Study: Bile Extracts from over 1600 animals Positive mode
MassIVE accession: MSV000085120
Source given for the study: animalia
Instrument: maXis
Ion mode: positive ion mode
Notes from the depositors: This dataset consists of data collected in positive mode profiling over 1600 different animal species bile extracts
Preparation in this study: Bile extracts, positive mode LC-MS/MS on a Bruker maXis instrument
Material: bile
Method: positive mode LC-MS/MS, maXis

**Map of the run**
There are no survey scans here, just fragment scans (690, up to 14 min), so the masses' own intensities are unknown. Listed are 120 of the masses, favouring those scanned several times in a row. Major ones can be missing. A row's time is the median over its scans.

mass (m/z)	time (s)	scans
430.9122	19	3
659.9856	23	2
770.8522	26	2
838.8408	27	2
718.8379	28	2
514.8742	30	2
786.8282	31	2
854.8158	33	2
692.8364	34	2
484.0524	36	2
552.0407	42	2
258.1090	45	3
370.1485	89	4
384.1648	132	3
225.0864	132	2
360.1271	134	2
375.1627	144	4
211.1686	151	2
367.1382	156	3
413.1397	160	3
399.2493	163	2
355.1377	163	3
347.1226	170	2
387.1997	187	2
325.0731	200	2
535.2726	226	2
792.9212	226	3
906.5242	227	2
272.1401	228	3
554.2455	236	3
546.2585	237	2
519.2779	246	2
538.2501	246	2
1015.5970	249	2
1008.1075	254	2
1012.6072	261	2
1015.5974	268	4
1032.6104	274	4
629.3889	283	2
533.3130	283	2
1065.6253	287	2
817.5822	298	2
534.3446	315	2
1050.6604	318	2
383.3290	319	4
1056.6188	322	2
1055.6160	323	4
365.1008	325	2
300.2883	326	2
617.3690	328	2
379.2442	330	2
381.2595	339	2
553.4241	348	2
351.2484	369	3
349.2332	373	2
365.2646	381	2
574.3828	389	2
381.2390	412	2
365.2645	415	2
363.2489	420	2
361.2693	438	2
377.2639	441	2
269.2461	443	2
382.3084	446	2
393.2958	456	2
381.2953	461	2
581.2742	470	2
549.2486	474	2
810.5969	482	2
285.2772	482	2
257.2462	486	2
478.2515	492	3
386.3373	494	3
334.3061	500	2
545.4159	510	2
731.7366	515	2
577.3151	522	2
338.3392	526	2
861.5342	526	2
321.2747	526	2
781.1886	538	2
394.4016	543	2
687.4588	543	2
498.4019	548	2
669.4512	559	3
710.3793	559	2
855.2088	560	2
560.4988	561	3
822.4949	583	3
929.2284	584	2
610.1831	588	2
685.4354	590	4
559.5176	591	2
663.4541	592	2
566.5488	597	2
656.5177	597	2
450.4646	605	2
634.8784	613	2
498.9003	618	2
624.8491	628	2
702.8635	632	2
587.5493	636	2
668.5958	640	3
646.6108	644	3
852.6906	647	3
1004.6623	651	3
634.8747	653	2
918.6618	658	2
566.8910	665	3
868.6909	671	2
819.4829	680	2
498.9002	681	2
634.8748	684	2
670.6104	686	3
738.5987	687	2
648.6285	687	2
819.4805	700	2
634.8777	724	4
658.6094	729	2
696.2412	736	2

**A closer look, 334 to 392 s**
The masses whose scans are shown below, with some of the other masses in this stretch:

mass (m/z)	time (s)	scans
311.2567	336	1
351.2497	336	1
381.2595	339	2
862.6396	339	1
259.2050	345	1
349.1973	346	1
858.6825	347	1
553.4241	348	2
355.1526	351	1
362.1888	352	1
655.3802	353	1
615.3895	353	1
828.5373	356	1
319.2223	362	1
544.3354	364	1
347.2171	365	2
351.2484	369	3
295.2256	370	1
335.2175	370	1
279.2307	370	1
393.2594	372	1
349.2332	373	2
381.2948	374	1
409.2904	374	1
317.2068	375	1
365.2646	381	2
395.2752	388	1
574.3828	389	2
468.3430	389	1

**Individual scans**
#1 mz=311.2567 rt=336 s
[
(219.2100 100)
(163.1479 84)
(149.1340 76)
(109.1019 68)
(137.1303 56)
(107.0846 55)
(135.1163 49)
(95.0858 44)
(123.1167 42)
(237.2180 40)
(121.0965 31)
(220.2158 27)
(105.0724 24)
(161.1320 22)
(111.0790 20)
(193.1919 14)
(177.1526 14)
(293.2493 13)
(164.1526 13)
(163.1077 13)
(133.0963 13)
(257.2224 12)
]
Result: The ion is C19H35O3+.
Annotated peaks:
  95.0858 = C7H11+
  107.0846 = C8H11+
  109.1019 = C8H13+
  111.0790 = C7H11O+
  123.1167 = C9H15+
  135.1163 = C10H15+
  161.1320 = C12H17+
  163.1479 = C12H19+
  219.2100 = C16H27+ (loss of C3H8O3)
  293.2493 = C19H33O2+ (loss of H2O)

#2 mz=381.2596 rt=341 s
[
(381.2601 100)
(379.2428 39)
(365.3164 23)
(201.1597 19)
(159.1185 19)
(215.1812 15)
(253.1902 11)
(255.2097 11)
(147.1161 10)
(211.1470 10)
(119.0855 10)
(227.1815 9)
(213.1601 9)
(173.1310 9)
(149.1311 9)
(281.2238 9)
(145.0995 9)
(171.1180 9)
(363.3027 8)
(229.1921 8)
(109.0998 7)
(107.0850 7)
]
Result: C20H38NaO5+; most likely C20H38O5 as [M+Na]+. No structure assigned. Another ion of the same compound would help confirm this.
Annotated peaks:
  107.0850 = C8H11+
  119.0855 = C9H11+
  147.1161 = C11H15+
  171.1180 = C13H15+
  381.2601 = precursor

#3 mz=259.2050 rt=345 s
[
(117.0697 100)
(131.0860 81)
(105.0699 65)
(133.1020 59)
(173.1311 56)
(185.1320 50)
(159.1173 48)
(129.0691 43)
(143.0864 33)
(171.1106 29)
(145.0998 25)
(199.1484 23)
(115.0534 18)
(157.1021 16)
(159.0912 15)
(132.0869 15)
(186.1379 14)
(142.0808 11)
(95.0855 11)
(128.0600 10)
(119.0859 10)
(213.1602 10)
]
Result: Precursor ion composition C18H27O+; no structure assigned.
Annotated peaks:
  95.0855 = C7H11+
  105.0699 = C8H9+
  115.0534 = C9H7+
  117.0697 = C9H9+
  119.0859 = C9H11+
  129.0691 = C10H9+
  131.0860 = C10H11+
  133.1020 = C10H13+
  143.0864 = C11H11+
  145.0998 = C11H13+
  157.1021 = C12H13+
  159.1173 = C12H15+
  173.1311 = C13H17+ (loss of C5H10O)
  185.1320 = C14H17+ (loss of C4H10O)
  199.1484 = C15H19+ (loss of C3H8O)

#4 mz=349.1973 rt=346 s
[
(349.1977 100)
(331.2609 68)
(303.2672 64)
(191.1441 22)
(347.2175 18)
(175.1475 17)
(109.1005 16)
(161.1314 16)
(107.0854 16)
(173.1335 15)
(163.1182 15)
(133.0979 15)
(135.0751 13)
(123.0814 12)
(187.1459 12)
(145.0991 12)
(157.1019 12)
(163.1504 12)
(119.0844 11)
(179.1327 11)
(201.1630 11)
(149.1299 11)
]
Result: Losses from the precursor: C6H10O5 to 187.1459. By mass alone: 157.1019 C12H13+, 123.0814 C8H11O+, 107.0854 C8H11+.

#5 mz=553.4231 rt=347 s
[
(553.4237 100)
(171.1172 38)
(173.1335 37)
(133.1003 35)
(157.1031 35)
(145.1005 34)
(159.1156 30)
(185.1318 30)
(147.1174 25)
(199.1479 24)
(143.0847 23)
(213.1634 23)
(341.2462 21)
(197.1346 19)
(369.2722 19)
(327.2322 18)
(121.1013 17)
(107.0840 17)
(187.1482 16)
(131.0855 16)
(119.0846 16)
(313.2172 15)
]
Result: Tentative composition C36H57O4+.
Annotated peaks:
  107.0840 = C8H11+
  119.0846 = C9H11+
  121.1013 = C9H13+
  131.0855 = C10H11+
  133.1003 = C10H13+
  143.0847 = C11H11+
  145.1005 = C11H13+
  147.1174 = C11H15+
  159.1156 = C12H15+
  171.1172 = C13H15+
  173.1335 = C13H17+
  185.1318 = C14H17+
  187.1482 = C14H19+
  199.1479 = C15H19+
  213.1634 = C16H21+
  313.2172 = C21H29O2+
  327.2322 = C22H31O2+
  341.2462 = C23H33O2+
  553.4237 = precursor

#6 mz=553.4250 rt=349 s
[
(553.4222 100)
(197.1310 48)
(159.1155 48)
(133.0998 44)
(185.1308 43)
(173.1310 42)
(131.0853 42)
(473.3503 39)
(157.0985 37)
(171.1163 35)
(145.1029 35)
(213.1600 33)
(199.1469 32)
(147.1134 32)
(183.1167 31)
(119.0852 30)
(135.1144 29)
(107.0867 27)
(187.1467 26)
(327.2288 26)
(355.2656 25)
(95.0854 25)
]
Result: Tentative composition C36H57O4+.
Annotated peaks:
  95.0854 = C7H11+
  107.0867 = C8H11+
  119.0852 = C9H11+
  131.0853 = C10H11+
  133.0998 = C10H13+
  159.1155 = C12H15+
  171.1163 = C13H15+
  173.1310 = C13H17+
  183.1167 = C14H15+
  185.1308 = C14H17+
  187.1467 = C14H19+
  197.1310 = C15H17+
  199.1469 = C15H19+
  327.2288 = C22H31O2+
  355.2656 = C24H35O2+
  553.4222 = precursor

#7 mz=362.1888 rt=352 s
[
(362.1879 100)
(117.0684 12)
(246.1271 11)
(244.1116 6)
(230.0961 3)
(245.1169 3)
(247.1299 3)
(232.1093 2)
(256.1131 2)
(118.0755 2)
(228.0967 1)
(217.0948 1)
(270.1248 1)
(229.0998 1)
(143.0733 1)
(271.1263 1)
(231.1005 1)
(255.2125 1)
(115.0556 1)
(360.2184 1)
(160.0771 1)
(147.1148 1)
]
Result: Ranked ion formulas (unconfirmed): C19H28N3O2S+, score 0.11.

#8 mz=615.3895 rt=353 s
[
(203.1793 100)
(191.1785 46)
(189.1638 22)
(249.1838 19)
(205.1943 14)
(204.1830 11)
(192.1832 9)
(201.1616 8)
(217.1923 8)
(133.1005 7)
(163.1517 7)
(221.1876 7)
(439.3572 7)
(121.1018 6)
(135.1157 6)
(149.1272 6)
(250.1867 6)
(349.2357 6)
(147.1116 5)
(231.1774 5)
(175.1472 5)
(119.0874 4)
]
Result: [M+H-H2O]+ of C36H56O9; a weak lead is Calenduloside E, CC1(C)CCC2(C(=O)O)CCC3(C)C(=CCC4C5(C)CCC(OC6OC(C(=O)O)C(O)C(O)C6O)C(C)(C)C5CCC43C)C2C1 or something close to it.
Annotated peaks:
  121.1018 = C9H13+
  133.1005 = C10H13+
  135.1157 = C10H15+
  175.1472 = C13H19+
  189.1638 = C14H21+
  191.1785 = C14H23+
  201.1616 = C15H21+
  203.1793 = C15H23+
  205.1943 = C15H25+
  221.1876 = C15H25O+
  249.1838 = C16H25O2+
  349.2357 = C21H33O4+
  439.3572 = C30H47O2+

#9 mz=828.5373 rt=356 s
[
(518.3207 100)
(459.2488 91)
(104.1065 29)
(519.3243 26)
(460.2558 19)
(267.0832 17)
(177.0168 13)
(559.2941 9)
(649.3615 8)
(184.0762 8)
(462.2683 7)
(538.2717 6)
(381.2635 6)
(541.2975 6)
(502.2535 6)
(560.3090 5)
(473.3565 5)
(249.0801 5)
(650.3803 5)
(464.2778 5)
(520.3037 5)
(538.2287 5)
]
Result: Tentative composition C44H79NO11P+.
Structure candidates for C44H78NO11P [M+H]+, most likely first:
  CCCCCC=CCC1C(=CC2OC2CCCC(=O)OC(COC(=O)CCCCCCCCCCCCCCC)COP(=O)([O-])OCC[N+](C)(C)C)C(=O)CC1O, p=0.34
  CCC=CCC(O)C=CC1C2CC(OO2)C1CC=CCCCC(=O)OC(COC(=O)CCCCCCCCCCCCCCC)COP(=O)([O-])OCC[N+](C)(C)C, p=0.03
  not listed, p=0.63
Annotated peaks:
  104.1065 = C5H14NO+
  184.0762 = C12H10NO+
  381.2635 = C22H37O5+
  459.2488 = C23H40O7P+
  464.2778 = C22H43NO7P+
  502.2535 = C24H41NO8P+
  520.3037 = C25H47NO8P+
  538.2717 = C24H45NO10P+

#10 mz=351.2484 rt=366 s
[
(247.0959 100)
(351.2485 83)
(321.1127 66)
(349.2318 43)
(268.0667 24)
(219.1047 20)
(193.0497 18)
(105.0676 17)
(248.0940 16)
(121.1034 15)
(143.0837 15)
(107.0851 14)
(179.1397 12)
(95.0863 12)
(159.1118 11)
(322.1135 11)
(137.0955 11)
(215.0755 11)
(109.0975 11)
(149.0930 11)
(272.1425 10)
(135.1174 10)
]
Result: Tentative composition C19H36NaO4+. Another ion of the same compound would help confirm this.

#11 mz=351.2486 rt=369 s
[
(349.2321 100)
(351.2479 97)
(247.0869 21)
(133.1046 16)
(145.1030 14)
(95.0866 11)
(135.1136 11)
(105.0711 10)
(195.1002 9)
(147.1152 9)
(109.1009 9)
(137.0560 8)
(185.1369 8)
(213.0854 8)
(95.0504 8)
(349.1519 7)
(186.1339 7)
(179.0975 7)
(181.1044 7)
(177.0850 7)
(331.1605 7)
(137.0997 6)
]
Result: By mass alone: 109.1009 C8H13+, 95.0866 C7H11+, 95.0504 C6H7O+.

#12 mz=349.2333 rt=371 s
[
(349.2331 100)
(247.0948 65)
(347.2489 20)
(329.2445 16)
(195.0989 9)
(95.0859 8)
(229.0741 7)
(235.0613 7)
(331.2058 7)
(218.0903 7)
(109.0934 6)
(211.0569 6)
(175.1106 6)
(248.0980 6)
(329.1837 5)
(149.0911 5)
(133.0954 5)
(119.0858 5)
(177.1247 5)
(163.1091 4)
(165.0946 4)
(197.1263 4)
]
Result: By mass alone: 149.0911 C5H13N2O3+, 119.0858 C9H11+, 95.0859 C7H11+.

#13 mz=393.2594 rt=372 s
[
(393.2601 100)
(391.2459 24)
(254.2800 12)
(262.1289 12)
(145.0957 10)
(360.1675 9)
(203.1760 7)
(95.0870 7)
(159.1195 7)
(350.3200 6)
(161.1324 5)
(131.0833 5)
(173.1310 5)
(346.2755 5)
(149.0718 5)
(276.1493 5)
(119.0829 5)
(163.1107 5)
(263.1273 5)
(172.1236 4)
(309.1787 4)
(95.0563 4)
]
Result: Tentative composition C21H38NaO5+. Another ion of the same compound would help confirm this.

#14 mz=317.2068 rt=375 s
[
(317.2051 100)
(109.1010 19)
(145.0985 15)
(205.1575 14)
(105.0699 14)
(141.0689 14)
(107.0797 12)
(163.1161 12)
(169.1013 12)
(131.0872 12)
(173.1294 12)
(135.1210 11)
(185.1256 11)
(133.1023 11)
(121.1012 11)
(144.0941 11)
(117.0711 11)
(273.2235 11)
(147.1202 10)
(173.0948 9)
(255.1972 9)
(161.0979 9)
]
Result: The ion is C18H30NaO3+. Another ion of the same compound would help confirm this.
Annotated peaks:
  105.0699 = C8H9+
  109.1010 = C8H13+
  117.0711 = C9H9+
  121.1012 = C9H13+
  133.1023 = C10H13+
  141.0689 = C11H9+
  169.1013 = C13H13+
  255.1972 = C15H27O3+ (loss of C3H3Na)
  317.2051 = precursor

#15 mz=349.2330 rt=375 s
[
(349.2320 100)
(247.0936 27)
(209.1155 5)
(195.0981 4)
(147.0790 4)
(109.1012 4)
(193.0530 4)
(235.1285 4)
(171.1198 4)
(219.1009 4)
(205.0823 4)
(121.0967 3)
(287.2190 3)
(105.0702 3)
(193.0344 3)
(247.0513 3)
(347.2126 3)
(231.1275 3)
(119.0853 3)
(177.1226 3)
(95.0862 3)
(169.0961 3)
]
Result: By mass alone: 119.0853 C9H11+, 109.1012 C8H13+, 105.0702 C8H9+, 95.0862 C7H11+.

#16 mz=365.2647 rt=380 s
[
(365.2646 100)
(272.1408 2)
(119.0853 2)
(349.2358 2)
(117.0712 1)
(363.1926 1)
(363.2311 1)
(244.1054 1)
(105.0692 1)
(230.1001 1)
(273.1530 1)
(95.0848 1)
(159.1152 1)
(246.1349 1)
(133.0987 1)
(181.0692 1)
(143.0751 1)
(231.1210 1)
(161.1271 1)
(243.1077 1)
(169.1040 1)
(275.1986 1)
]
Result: Tentative composition C22H37O4+. A better scan would help confirm this.

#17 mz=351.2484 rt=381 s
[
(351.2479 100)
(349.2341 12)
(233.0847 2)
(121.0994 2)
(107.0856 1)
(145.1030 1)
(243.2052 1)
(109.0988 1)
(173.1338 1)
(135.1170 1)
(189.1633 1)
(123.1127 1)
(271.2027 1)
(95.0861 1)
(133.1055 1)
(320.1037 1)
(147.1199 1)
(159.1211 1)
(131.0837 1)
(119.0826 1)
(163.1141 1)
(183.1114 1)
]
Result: By mass alone: 135.1170 C10H15+, 107.0856 C8H11+, 95.0861 C7H11+.

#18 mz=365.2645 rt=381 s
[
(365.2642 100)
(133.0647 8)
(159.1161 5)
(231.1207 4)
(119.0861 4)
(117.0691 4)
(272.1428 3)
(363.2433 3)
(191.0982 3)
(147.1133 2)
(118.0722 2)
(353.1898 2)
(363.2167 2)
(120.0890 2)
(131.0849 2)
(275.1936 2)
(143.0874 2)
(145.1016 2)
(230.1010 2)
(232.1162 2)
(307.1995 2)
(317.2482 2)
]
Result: By mass alone: 145.1016 C11H13+, 119.0861 C9H11+.

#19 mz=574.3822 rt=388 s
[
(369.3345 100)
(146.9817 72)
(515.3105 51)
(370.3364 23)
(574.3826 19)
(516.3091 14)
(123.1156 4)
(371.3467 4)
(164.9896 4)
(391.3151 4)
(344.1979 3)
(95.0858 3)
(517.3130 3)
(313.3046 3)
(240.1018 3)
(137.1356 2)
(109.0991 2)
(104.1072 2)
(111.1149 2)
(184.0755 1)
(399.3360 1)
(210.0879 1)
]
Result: C28H58NNaO7P+; most likely C28H58NO7P as [M+Na]+. No structure assigned. Likely class: Glycerophospholipids.
Structure candidates for C28H58NO7P [M+Na]+, most likely first:
  CC(C)CCCCCCCCCCCCCC(C)CC(=O)OCC(O)COP(=O)([O-])OCC[N+](C)(C)C, p=0.25
  CCCCCCCCCCCCCCCCOC(C)(C)C(COP(=O)([O-])OCC[N+](C)(C)C)OC(C)=O, p=0.08
  not listed, p=0.67
Annotated peaks:
  146.9817 = C2H5NaO4P+
  369.3345 = C23H45O3+
  515.3105 = C25H49NaO7P+ (loss of C3H9N)
  516.3091 = C24H48NNaO7P+ (loss of C4H10)
  574.3826 = precursor

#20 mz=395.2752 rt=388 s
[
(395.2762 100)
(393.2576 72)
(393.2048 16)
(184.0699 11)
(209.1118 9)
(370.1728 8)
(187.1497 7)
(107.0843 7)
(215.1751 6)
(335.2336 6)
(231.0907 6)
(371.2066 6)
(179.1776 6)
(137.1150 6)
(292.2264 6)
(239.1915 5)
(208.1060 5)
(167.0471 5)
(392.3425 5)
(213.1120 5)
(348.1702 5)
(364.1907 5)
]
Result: No confident match or formula.

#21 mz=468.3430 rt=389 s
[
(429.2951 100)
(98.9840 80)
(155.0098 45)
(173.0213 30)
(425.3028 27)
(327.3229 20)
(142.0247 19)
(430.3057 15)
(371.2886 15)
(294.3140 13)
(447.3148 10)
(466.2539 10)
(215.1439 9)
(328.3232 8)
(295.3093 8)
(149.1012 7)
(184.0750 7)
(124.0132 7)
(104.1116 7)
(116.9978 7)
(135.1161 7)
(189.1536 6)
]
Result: Tentative composition C23H51NO6P+.
Annotated peaks:
  98.9840 = H4O4P+
  135.1161 = C10H15+
  155.0098 = C3H8O5P+
  173.0213 = C3H10O6P+
  215.1439 = C15H19O+
  294.3140 = C20H40N+
  327.3229 = C21H43O2+
  328.3232 = C20H42NO2+
  425.3028 = C21H46O6P+ (loss of C2H5N)

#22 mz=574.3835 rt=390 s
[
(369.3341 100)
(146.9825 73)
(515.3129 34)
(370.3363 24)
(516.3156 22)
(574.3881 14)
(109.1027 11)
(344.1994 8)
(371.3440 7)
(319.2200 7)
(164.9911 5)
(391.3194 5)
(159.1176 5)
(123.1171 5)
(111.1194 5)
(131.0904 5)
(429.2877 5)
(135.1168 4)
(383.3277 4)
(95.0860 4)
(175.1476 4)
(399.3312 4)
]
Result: Tentative composition C30H57NO7P+. Likely class: Glycerophospholipids.
Annotated peaks:
  95.0860 = C7H11+
  123.1171 = C9H15+
  135.1168 = C10H15+
  159.1176 = C12H15+
  344.1994 = C17H31NO4P+
  369.3341 = C23H45O3+
  383.3277 = C27H43O+
  391.3194 = C25H43O3+
  515.3129 = C27H48O7P+ (loss of C3H9N)
  574.3881 = precursor

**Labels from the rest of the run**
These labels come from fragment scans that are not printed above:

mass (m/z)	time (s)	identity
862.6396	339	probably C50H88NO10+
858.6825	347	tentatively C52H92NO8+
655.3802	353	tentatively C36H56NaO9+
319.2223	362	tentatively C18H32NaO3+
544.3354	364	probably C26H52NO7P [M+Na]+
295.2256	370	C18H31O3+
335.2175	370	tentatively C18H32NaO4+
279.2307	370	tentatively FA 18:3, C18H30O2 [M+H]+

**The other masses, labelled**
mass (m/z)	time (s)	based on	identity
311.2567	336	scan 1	C19H35O3+
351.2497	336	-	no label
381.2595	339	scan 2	probably C20H38O5 [M+Na]+
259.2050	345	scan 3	C18H27O+
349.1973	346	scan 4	no label
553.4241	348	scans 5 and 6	tentatively C36H57O4+
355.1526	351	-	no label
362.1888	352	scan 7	no label
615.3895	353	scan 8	tentatively Calenduloside E or an isomer, C36H56O9 [M+H-H2O]+
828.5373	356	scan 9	tentatively C44H79NO11P+
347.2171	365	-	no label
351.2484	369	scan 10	tentatively C19H36NaO4+
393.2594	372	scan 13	tentatively C21H38NaO5+
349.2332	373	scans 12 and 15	no label
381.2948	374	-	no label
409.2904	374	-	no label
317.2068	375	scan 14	probably C18H30NaO3+
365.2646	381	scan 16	tentatively C22H37O4+
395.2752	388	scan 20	no label
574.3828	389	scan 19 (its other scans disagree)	probably C28H58NO7P [M+Na]+
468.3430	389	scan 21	tentatively C23H51NO6P+